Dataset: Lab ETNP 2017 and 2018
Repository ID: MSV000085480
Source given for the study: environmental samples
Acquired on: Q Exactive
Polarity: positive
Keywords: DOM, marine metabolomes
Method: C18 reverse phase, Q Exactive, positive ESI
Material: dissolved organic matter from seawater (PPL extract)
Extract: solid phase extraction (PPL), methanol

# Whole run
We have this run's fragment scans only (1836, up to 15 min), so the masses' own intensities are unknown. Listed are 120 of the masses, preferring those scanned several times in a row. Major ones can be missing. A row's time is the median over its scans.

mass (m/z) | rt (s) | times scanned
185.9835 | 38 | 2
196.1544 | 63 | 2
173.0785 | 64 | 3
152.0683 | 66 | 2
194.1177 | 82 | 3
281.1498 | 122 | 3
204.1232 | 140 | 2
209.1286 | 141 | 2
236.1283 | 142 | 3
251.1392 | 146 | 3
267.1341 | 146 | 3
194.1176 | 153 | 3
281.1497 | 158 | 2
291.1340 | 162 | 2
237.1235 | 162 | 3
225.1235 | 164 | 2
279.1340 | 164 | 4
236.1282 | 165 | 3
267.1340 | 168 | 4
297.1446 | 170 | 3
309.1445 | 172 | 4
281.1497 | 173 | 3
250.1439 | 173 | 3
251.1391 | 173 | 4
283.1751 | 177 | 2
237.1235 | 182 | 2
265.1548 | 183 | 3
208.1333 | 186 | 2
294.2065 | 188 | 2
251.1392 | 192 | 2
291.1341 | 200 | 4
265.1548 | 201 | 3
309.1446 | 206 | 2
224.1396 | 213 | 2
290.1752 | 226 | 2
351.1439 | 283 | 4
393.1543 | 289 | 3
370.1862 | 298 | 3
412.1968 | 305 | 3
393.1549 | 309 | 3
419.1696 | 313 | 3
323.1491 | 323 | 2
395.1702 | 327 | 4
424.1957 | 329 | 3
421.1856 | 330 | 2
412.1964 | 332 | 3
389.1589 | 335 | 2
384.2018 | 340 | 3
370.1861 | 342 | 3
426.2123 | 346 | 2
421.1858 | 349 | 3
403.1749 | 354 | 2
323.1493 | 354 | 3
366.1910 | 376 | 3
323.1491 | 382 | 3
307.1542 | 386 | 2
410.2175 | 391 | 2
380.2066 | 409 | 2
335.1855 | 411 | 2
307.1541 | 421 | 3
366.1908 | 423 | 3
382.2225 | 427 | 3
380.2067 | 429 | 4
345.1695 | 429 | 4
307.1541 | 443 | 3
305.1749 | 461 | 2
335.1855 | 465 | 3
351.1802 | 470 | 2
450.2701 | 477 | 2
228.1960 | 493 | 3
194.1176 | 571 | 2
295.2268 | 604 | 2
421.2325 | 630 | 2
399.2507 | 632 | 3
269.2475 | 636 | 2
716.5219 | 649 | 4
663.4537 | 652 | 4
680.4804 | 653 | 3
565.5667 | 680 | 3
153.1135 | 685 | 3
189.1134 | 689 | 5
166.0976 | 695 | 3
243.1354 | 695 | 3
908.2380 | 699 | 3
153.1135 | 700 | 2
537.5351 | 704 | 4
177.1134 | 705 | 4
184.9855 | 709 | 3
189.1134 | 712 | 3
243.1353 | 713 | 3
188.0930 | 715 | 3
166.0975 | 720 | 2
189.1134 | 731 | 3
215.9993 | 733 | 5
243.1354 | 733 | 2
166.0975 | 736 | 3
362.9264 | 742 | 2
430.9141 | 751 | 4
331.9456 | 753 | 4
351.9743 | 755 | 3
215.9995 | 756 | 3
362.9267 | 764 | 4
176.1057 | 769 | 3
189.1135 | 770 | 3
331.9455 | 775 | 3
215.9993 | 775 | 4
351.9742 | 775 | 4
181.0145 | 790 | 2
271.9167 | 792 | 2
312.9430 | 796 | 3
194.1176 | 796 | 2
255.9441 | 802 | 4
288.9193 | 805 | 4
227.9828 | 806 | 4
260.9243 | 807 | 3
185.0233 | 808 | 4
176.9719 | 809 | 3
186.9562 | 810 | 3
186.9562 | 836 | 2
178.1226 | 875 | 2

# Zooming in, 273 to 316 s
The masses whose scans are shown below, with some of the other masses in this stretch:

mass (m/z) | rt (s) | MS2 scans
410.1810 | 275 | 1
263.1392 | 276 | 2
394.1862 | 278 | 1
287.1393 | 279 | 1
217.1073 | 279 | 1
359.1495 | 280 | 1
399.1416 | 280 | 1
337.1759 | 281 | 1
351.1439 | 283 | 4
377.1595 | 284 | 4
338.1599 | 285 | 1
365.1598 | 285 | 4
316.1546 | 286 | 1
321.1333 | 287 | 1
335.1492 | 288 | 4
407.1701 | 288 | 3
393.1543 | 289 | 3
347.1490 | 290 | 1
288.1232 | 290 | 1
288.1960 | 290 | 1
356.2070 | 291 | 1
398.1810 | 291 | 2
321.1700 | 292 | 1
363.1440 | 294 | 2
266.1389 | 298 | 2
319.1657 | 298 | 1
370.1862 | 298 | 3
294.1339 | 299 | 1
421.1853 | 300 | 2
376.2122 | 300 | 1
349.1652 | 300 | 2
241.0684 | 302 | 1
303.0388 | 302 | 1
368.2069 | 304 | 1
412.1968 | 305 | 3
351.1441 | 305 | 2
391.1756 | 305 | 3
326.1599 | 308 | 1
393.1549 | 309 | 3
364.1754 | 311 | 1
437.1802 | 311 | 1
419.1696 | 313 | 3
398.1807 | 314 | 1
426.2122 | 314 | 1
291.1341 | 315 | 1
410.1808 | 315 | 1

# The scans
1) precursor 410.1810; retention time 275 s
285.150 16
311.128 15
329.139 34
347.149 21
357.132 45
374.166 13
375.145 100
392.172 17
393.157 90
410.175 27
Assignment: Likely formula C20H24O8 ([M+NH4]+, ion C20H28NO8+). Estimated probability 0.92.
Peaks:
  285.150 = C18H21O3+
  311.128 = C19H19O4+
  329.139 = C19H21O5+
  347.149 = C19H23O6+ (CH5NO2 lost)
  357.132 = C20H21O6+ (2 H2O + NH3 lost)
  375.145 = C20H23O7+ (H2O + NH3 lost)

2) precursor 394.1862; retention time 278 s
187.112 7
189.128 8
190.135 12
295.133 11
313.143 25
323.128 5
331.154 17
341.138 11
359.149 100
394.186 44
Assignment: Likely formula C20H24O7 ([M+NH4]+, ion C20H28NO7+). Estimated probability 0.98.
Peaks:
  187.112 = C13H15O+
  189.128 = C13H17O+
  190.135 = C13H18O+•
  295.133 = C19H19O3+
  313.143 = C19H21O4+
  323.128 = C20H19O4+
  331.154 = C19H23O5+ (CH5NO2 lost)
  341.138 = C20H21O5+ (2 H2O + NH3 lost)
  359.149 = C20H23O6+ (H2O + NH3 lost)
  394.186 = C20H28NO7+ precursor

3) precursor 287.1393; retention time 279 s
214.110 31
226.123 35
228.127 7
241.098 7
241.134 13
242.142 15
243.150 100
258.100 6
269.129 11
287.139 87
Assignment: Likely formula C16H18N2O3 ([M+H]+, ion C16H19N2O3+). Estimated probability 0.95.
Peaks:
  214.110 = C13H14N2O+•
  226.123 = C15H16NO+ (CH3NO2 lost)
  241.098 = C14H13N2O2+ (C2H6O lost)
  241.134 = C15H17N2O+ (CH2O2 lost)
  242.142 = C15H18N2O+•
  243.150 = C15H19N2O+ (CO2 lost)
  269.129 = C16H17N2O2+ (H2O lost)
  287.139 = C16H19N2O3+ precursor

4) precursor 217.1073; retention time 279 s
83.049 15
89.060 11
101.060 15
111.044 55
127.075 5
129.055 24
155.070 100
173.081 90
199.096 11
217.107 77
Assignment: The ion is C10H17O5+. Estimated probability 0.99.
Peaks:
  83.049 = C5H7O+
  89.060 = C4H9O2+
  101.060 = C5H9O2+
  111.044 = C6H7O2+
  127.075 = C7H11O2+ (C3H6O3 lost)
  129.055 = C6H9O3+ (C4H8O2 lost)
  155.070 = C8H11O3+ (C2H6O2 lost)
  173.081 = C8H13O4+ (C2H4O lost)
  199.096 = C10H15O4+ (H2O lost)
  217.107 = C10H17O5+ precursor

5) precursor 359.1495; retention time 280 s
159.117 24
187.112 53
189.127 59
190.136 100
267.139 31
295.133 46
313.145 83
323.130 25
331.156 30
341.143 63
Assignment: Appears at about the same time as scan 2, and the two masses fit one molecule, C20H24O7, as [M+NH4]+ there and [M+H-H2O]+ here. From this scan alone: Mass differences fit 2 H2O to 323.130, CH2O2 to 313.145, CH2O2 + H2O to 295.133. Fragments with one fitting formula: 159.117 C12H15+.

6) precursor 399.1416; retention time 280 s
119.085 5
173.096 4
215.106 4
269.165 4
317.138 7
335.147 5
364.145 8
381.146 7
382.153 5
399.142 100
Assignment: Appears at about the same time as scan 2, and the two masses fit one molecule, C20H24O7, as [M+NH4]+ there and [M+Na]+ here. The ion is then C20H24NaO7+.
Peaks:
  119.085 = C9H11+
  173.096 = C12H13O+
  215.106 = C14H15O2+
  317.138 = C18H21O5+ (C2H3NaO2 lost)
  399.142 = C20H24NaO7+ precursor

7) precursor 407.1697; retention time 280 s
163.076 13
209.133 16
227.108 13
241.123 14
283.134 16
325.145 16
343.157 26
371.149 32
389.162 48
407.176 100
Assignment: Mass differences fit 2 H2O to 371.149, C6H12O6 to 227.108.

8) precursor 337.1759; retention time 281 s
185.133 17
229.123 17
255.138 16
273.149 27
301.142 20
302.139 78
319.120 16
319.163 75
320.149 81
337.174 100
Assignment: Mass differences fit NH3 to 320.149, H2O + NH3 to 302.139.

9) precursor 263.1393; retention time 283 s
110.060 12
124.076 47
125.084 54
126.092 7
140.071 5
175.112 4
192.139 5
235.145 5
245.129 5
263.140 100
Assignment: The ion is C14H19N2O3+. Estimated probability 0.99.
Peaks:
  110.060 = C6H8NO+
  124.076 = C7H10NO+
  126.092 = C7H12NO+
  140.071 = C7H10NO2+
  175.112 = C12H15O+ (C2H4N2O2 lost)
  192.139 = C12H18NO+ (C2HNO2 lost)
  235.145 = C13H19N2O2+ (CO lost)
  245.129 = C14H17N2O2+ (H2O lost)
  263.140 = C14H19N2O3+ precursor

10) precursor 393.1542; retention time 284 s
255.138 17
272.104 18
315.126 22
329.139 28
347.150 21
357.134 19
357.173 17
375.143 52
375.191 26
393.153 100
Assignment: Likely formula C20H24O8 ([M+H]+, ion C20H25O8+). Estimated probability 0.87.
Peaks:
  255.138 = C17H19O2+
  272.104 = C16H16O4+•
  329.139 = C19H21O5+ (CH2O2 + H2O lost)
  347.150 = C19H23O6+ (CH2O2 lost)
  357.134 = C20H21O6+ (2 H2O lost)
  375.143 = C20H23O7+ (H2O lost)
  393.153 = C20H25O8+ precursor

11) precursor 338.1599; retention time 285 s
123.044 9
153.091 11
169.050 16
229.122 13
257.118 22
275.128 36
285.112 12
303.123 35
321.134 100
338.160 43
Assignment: The ion is C17H24NO6+. Estimated probability 1.00.
Peaks:
  123.044 = C7H7O2+
  153.091 = C9H13O2+
  169.050 = C8H9O4+
  229.122 = C15H17O2+
  257.118 = C16H17O3+
  275.128 = C16H19O4+ (CH5NO2 lost)
  285.112 = C17H17O4+ (2 H2O + NH3 lost)
  303.123 = C17H19O5+ (H2O + NH3 lost)
  321.134 = C17H21O6+ (NH3 lost)
  338.160 = C17H24NO6+ precursor

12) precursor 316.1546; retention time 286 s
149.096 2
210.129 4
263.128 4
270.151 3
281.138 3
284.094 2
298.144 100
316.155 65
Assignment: Likely formula C18H21NO4 ([M+H]+, ion C18H22NO4+). Estimated probability 0.90.
Peaks:
  298.144 = C18H20NO3+ (H2O lost)
  316.155 = C18H22NO4+ precursor
Structure candidates for C18H21NO4 [M+H]+, most likely first:
  oxycodone, COc1ccc2c3c1OC1C(=O)CCC4(O)C(C2)N(C)CCC314, p=0.43
  something else, p=0.57

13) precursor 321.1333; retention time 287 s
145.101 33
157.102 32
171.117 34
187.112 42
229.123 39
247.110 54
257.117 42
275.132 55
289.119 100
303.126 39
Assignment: Mass differences fit CH2O2 + H2O to 257.117, C6H8O6 to 145.101. Fragments with one fitting formula: 171.117 C13H15+, 157.102 C12H13+, 145.101 C11H13+.

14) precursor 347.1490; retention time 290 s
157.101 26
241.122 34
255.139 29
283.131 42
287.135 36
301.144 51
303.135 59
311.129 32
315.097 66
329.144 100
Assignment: Mass differences fit 2 H2O to 311.129, CH2O2 to 301.144. Fragments with one fitting formula: 157.101 C12H13+.

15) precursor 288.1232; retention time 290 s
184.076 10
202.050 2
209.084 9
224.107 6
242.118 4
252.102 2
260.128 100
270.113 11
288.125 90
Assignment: Likely formula C16H17NO4 ([M+H]+, ion C16H18NO4+). Estimated probability 0.73.
Peaks:
  184.076 = C12H10NO+
  224.107 = C15H14NO+ (CH2O2 + H2O lost)
  242.118 = C15H16NO2+ (CH2O2 lost)
  260.128 = C15H18NO3+ (CO lost)
  270.113 = C16H16NO3+ (H2O lost)
  288.125 = C16H18NO4+ precursor

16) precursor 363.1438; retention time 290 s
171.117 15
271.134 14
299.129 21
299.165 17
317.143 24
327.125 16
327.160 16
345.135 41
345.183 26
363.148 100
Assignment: Mass differences fit CH2O2 + H2O to 299.129. Fragments with one fitting formula: 171.117 C13H15+.

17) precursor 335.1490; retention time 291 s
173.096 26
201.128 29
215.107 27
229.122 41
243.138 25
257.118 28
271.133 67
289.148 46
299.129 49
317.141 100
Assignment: Mass differences fit 2 H2O to 299.129, CH2O2 + H2O to 271.133, C6H10O5 to 173.096.

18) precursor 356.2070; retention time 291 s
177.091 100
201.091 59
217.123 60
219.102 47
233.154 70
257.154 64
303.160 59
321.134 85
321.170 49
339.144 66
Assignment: Likely formula C18H26O6 ([M+NH4]+, ion C18H30NO6+). Estimated probability 0.97.
Peaks:
  177.091 = C11H13O2+
  233.154 = C15H21O2+
  257.154 = C17H21O2+
  303.160 = C18H23O4+ (2 H2O + NH3 lost)
  321.170 = C18H25O5+ (H2O + NH3 lost)

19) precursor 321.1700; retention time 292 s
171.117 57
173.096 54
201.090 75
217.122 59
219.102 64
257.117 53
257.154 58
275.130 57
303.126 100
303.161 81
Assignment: Tentative composition C18H25O5+. Estimated probability 0.88.
Peaks:
  171.117 = C13H15+
  173.096 = C12H13O+
  201.090 = C13H13O2+
  217.122 = C14H17O2+
  219.102 = C13H15O3+
  257.117 = C16H17O3+
  257.154 = C17H21O2+ (CH2O2 + H2O lost)
Structure candidates for C18H24O5 [M+H]+, most likely first:
  CC(=O)OC1C=C(C)CCC2OC2(C)CC2OC(=O)C3(CC3)C12, p=0.10
  something else, p=0.90

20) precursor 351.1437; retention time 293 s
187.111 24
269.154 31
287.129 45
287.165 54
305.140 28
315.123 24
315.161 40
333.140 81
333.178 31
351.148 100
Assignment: Mass differences fit 2 H2O to 315.123, CH2O2 + H2O to 287.129.

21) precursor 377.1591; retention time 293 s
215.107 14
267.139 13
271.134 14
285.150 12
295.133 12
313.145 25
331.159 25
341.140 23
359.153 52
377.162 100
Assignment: Likely formula C20H24O7 ([M+H]+, ion C20H25O7+). Estimated probability 0.77.
Peaks:
  215.107 = C14H15O2+
  267.139 = C18H19O2+
  271.134 = C17H19O3+
  285.150 = C18H21O3+ (C2H4O4 lost)
  295.133 = C19H19O3+
  313.145 = C19H21O4+ (CH2O2 + H2O lost)
  377.162 = C20H25O7+ precursor

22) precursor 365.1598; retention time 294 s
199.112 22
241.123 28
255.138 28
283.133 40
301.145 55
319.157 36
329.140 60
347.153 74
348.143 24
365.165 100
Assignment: Mass differences fit CH2O2 + H2O to 301.145.

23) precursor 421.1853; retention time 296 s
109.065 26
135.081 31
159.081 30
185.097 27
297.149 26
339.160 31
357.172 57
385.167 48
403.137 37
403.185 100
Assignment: Tentative composition C22H29O8+. Estimated probability 0.58.
Peaks:
  109.065 = C7H9O+
  135.081 = C9H11O+
  159.081 = C11H11O+
  185.097 = C13H13O+
  297.149 = C19H21O3+
  339.160 = C21H23O4+

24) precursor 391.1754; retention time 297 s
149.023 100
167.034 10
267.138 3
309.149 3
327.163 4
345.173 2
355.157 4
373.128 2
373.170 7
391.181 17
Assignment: Likely formula C21H26O7 ([M+H]+, ion C21H27O7+). Estimated probability 0.76.
Peaks:
  149.023 = C8H5O3+
  167.034 = C8H7O4+
Structure candidates for C21H26O7 [M+H]+, most likely first:
  Salvinorin B, COC(=O)C1CC(O)C(=O)C2C1(C)CCC1C(=O)OC(c3ccoc3)CC12C, p=0.24
  C=C1CC23CC1(O)CCC2C12C=COC(O1)C(C)(C(=O)OC)C2C3C(=O)OC, p=0.10
  CCOC(=O)C1CC(O)CC2C1C1CC3(OC(c4ccoc4)CC23C)C(=O)O1, p=0.06
  something else, p=0.60

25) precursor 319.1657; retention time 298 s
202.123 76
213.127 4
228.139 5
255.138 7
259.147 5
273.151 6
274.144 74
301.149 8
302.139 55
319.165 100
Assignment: Tentative composition C17H23N2O4+. Estimated probability 0.80.
Peaks:
  202.123 = C13H16NO+
  213.127 = C15H17O+
  228.139 = C15H18NO+ (C2H5NO3 lost)
  274.144 = C16H20NO3+ (CH3NO lost)
  302.139 = C17H20NO4+ (NH3 lost)
  319.165 = C17H23N2O4+ precursor

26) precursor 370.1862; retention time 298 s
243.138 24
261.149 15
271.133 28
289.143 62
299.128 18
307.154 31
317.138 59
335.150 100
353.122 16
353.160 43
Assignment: Likely formula C18H24O7 ([M+NH4]+, ion C18H28NO7+). Estimated probability 0.95.
Peaks:
  243.138 = C16H19O2+
  261.149 = C16H21O3+
  271.133 = C17H19O3+
  289.143 = C17H21O4+
  299.128 = C18H19O4+
  307.154 = C17H23O5+ (CH5NO2 lost)
  317.138 = C18H21O5+ (2 H2O + NH3 lost)
  335.150 = C18H23O6+ (H2O + NH3 lost)
  353.160 = C18H25O7+ (NH3 lost)

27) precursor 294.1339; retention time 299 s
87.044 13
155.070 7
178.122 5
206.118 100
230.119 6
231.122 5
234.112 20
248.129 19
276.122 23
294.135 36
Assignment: Likely formula C15H19NO5 ([M+H]+, ion C15H20NO5+). Estimated probability 0.83.
Peaks:
  87.044 = C4H7O2+
  155.070 = C8H11O3+
  178.122 = C11H16NO+
  206.118 = C12H16NO2+ (C3H4O3 lost)
  234.112 = C13H16NO3+ (C2H4O2 lost)
  294.135 = C15H20NO5+ precursor

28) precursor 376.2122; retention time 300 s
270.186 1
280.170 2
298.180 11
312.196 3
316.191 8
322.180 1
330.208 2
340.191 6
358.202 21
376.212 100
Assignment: Likely formula C21H29NO5 ([M+H]+, ion C21H30NO5+). Estimated probability 0.75.
Peaks:
  270.186 = C18H24NO+
  280.170 = C19H22NO+
  298.180 = C19H24NO2+ (C2H6O3 lost)
  312.196 = C20H26NO2+ (CH2O2 + H2O lost)
  316.191 = C19H26NO3+ (C2H4O2 lost)
  322.180 = C21H24NO2+ (3 H2O lost)
  330.208 = C20H28NO3+ (CH2O2 lost)
  340.191 = C21H26NO3+ (2 H2O lost)
  358.202 = C21H28NO4+ (H2O lost)
  376.212 = C21H30NO5+ precursor

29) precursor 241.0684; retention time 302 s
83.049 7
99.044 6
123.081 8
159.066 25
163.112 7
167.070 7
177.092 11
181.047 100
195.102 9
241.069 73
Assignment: Tentatively triacetin, CC(=O)OCC(COC(C)=O)OC(C)=O or a related isomer (C9H14O6, [M+Na]+). Estimated probability 0.66.
Peaks:
  83.049 = C5H7O+
  99.044 = C5H7O2+
  123.081 = C8H11O+
  159.066 = C7H11O4+ (C2H3NaO2 lost)
  167.070 = C9H11O3+
  181.047 = C7H10NaO4+ (C2H4O2 lost)
  241.069 = C9H14NaO6+ precursor
Structure candidates for C9H14O6 [M+Na]+, most likely first:
  triacetin, CC(=O)OCC(COC(C)=O)OC(C)=O, p=0.30
  something else, p=0.70

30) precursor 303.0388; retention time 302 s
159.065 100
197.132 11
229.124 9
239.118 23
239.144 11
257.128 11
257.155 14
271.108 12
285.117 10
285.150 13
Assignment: Fragments with one fitting formula: 159.065 C7H11O4+.

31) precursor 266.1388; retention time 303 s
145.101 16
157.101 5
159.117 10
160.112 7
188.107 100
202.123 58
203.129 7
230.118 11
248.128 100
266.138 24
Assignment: The ion is C14H20NO4+. Estimated probability 1.00.
Peaks:
  145.101 = C11H13+
  157.101 = C12H13+
  159.117 = C12H15+
  160.112 = C11H14N+
  188.107 = C12H14NO+ (C2H6O3 lost)
  202.123 = C13H16NO+ (CH2O2 + H2O lost)
  230.118 = C14H16NO2+ (2 H2O lost)
  248.128 = C14H18NO3+ (H2O lost)
  266.138 = C14H20NO4+ precursor

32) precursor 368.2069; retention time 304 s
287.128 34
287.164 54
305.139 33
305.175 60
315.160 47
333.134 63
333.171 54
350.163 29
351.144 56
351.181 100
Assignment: Likely formula C19H26O6 ([M+NH4]+, ion C19H30NO6+). Estimated probability 0.97.
Peaks:
  287.128 = C17H19O4+
  287.164 = C18H23O3+
  305.139 = C17H21O5+
  305.175 = C18H25O4+ (CH5NO2 lost)
  315.160 = C19H23O4+ (2 H2O + NH3 lost)
  333.171 = C19H25O5+ (H2O + NH3 lost)
  351.181 = C19H27O6+ (NH3 lost)

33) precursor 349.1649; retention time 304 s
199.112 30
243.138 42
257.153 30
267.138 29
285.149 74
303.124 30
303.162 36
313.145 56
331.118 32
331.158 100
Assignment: Mass differences fit 2 H2O to 313.145, C2H6O to 303.124, CH2O2 + H2O to 285.149.

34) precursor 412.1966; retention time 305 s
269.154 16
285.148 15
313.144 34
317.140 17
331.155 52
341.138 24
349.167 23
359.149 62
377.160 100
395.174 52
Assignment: Tentative formulas, best first: C20H30NO8+ 0.90. Assuming C20H30NO8+: peaks explained: 377.160 C20H25O7+, 359.149 C20H23O6+, 341.138 C20H21O5+, 331.155 C19H23O5+, 313.144 C19H21O4+, 285.148 C18H21O3+, 269.154 C18H21O2+. Mass differences fit H2O + NH3 to 377.160.

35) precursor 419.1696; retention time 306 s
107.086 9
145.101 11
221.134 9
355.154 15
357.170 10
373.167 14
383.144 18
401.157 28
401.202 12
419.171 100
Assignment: Tentative composition C22H27O8+. Estimated probability 0.82.
Peaks:
  107.086 = C8H11+
  145.101 = C11H13+
  355.154 = C21H23O5+ (CH2O2 + H2O lost)
  357.170 = C21H25O5+ (CH2O3 lost)
  419.171 = C22H27O8+ precursor

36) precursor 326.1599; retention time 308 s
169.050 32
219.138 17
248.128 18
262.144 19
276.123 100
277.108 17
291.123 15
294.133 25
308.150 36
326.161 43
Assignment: Likely formula C16H23NO6 ([M+H]+, ion C16H24NO6+). Estimated probability 0.77.
Peaks:
  169.050 = C8H9O4+
  219.138 = C14H19O2+
  248.128 = C14H18NO3+ (C2H6O3 lost)
  262.144 = C15H20NO3+ (CH2O2 + H2O lost)
  276.123 = C15H18NO4+
  277.108 = C15H17O5+
  291.123 = C16H19O5+ (H2O + NH3 lost)
  308.150 = C16H22NO5+ (H2O lost)
  326.161 = C16H24NO6+ precursor

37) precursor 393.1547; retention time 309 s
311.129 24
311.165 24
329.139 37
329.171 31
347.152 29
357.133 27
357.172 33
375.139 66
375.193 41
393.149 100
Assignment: Mass differences fit 2 H2O to 357.133, CH2O2 + H2O to 329.139.

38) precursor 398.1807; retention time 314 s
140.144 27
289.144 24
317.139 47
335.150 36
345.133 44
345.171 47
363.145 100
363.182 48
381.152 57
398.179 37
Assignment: The ion is C19H28NO8+. Estimated probability 1.00.
Peaks:
  289.144 = C17H21O4+
  317.139 = C18H21O5+
  335.150 = C18H23O6+ (CH5NO2 lost)
  345.133 = C19H21O6+ (2 H2O + NH3 lost)
  363.145 = C19H23O7+ (H2O + NH3 lost)
  398.179 = C19H28NO8+ precursor

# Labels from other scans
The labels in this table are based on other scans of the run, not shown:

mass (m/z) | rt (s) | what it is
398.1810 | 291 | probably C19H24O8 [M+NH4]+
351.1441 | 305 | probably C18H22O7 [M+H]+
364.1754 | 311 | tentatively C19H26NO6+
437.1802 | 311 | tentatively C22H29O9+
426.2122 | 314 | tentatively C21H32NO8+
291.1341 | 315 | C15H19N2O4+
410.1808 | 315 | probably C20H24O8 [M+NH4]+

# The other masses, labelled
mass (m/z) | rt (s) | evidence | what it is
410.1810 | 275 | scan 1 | probably C20H24O8 [M+NH4]+
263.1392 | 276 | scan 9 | C14H19N2O3+
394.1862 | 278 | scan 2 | probably C20H24O7 [M+NH4]+
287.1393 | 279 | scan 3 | probably C16H18N2O3 [M+H]+
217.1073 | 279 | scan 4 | C10H17O5+
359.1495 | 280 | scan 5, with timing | probably [M+H-H2O]+ of the molecule that gives 394.1862 (C20H24O7)
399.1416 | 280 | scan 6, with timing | probably [M+Na]+ of the molecule that gives 394.1862 (C20H24O7)
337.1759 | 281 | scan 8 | unknown
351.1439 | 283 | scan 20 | unknown
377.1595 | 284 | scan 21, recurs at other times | probably C20H24O7 [M+H]+ (perhaps background, or a peak's tail)
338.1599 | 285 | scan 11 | C17H24NO6+
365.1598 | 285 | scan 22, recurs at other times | unknown (perhaps background, or a peak's tail)
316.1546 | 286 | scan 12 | probably C18H21NO4 [M+H]+
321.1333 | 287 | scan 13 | unknown
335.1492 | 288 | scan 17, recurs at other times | unknown (perhaps background, or a peak's tail)
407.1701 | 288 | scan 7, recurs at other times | unknown (perhaps background, or a peak's tail)
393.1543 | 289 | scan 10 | probably C20H24O8 [M+H]+
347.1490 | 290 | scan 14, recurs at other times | unknown (perhaps background, or a peak's tail)
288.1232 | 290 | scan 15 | probably C16H17NO4 [M+H]+
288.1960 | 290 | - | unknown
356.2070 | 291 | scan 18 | probably C18H26O6 [M+NH4]+
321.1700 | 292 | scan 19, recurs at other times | tentatively C18H25O5+ (perhaps background, or a peak's tail)
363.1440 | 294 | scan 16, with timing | probably [M+H-H2O]+ of the molecule that gives 398.1810 (C19H24O8)
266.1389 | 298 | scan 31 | C14H20NO4+
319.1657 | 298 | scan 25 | tentatively C17H23N2O4+
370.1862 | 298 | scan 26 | probably C18H24O7 [M+NH4]+
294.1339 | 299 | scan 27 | probably C15H19NO5 [M+H]+
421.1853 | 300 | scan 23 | tentatively C22H29O8+
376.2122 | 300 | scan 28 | probably C21H29NO5 [M+H]+
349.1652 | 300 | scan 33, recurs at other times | unknown (perhaps background, or a peak's tail)
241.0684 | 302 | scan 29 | tentatively triacetin or an isomer, C9H14O6 [M+Na]+
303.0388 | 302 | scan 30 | unknown
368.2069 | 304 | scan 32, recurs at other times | probably C19H26O6 [M+NH4]+ (perhaps background, or a peak's tail)
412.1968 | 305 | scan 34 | unknown
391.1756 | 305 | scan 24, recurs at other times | probably C21H26O7 [M+H]+ (perhaps background, or a peak's tail)
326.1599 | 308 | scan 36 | probably C16H23NO6 [M+H]+
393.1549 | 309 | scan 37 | unknown
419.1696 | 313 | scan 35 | tentatively C22H27O8+
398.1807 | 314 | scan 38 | C19H28NO8+

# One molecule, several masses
- At 278 s, 3 masses probably come from one molecule, C20H24O7: 394.1862 [M+NH4]+, 399.1416 [M+Na]+ and 359.1495 [M+H-H2O]+.
- At 291 s, 2 masses probably come from one molecule, C19H24O8: 398.1810 [M+NH4]+ and 363.1440 [M+H-H2O]+.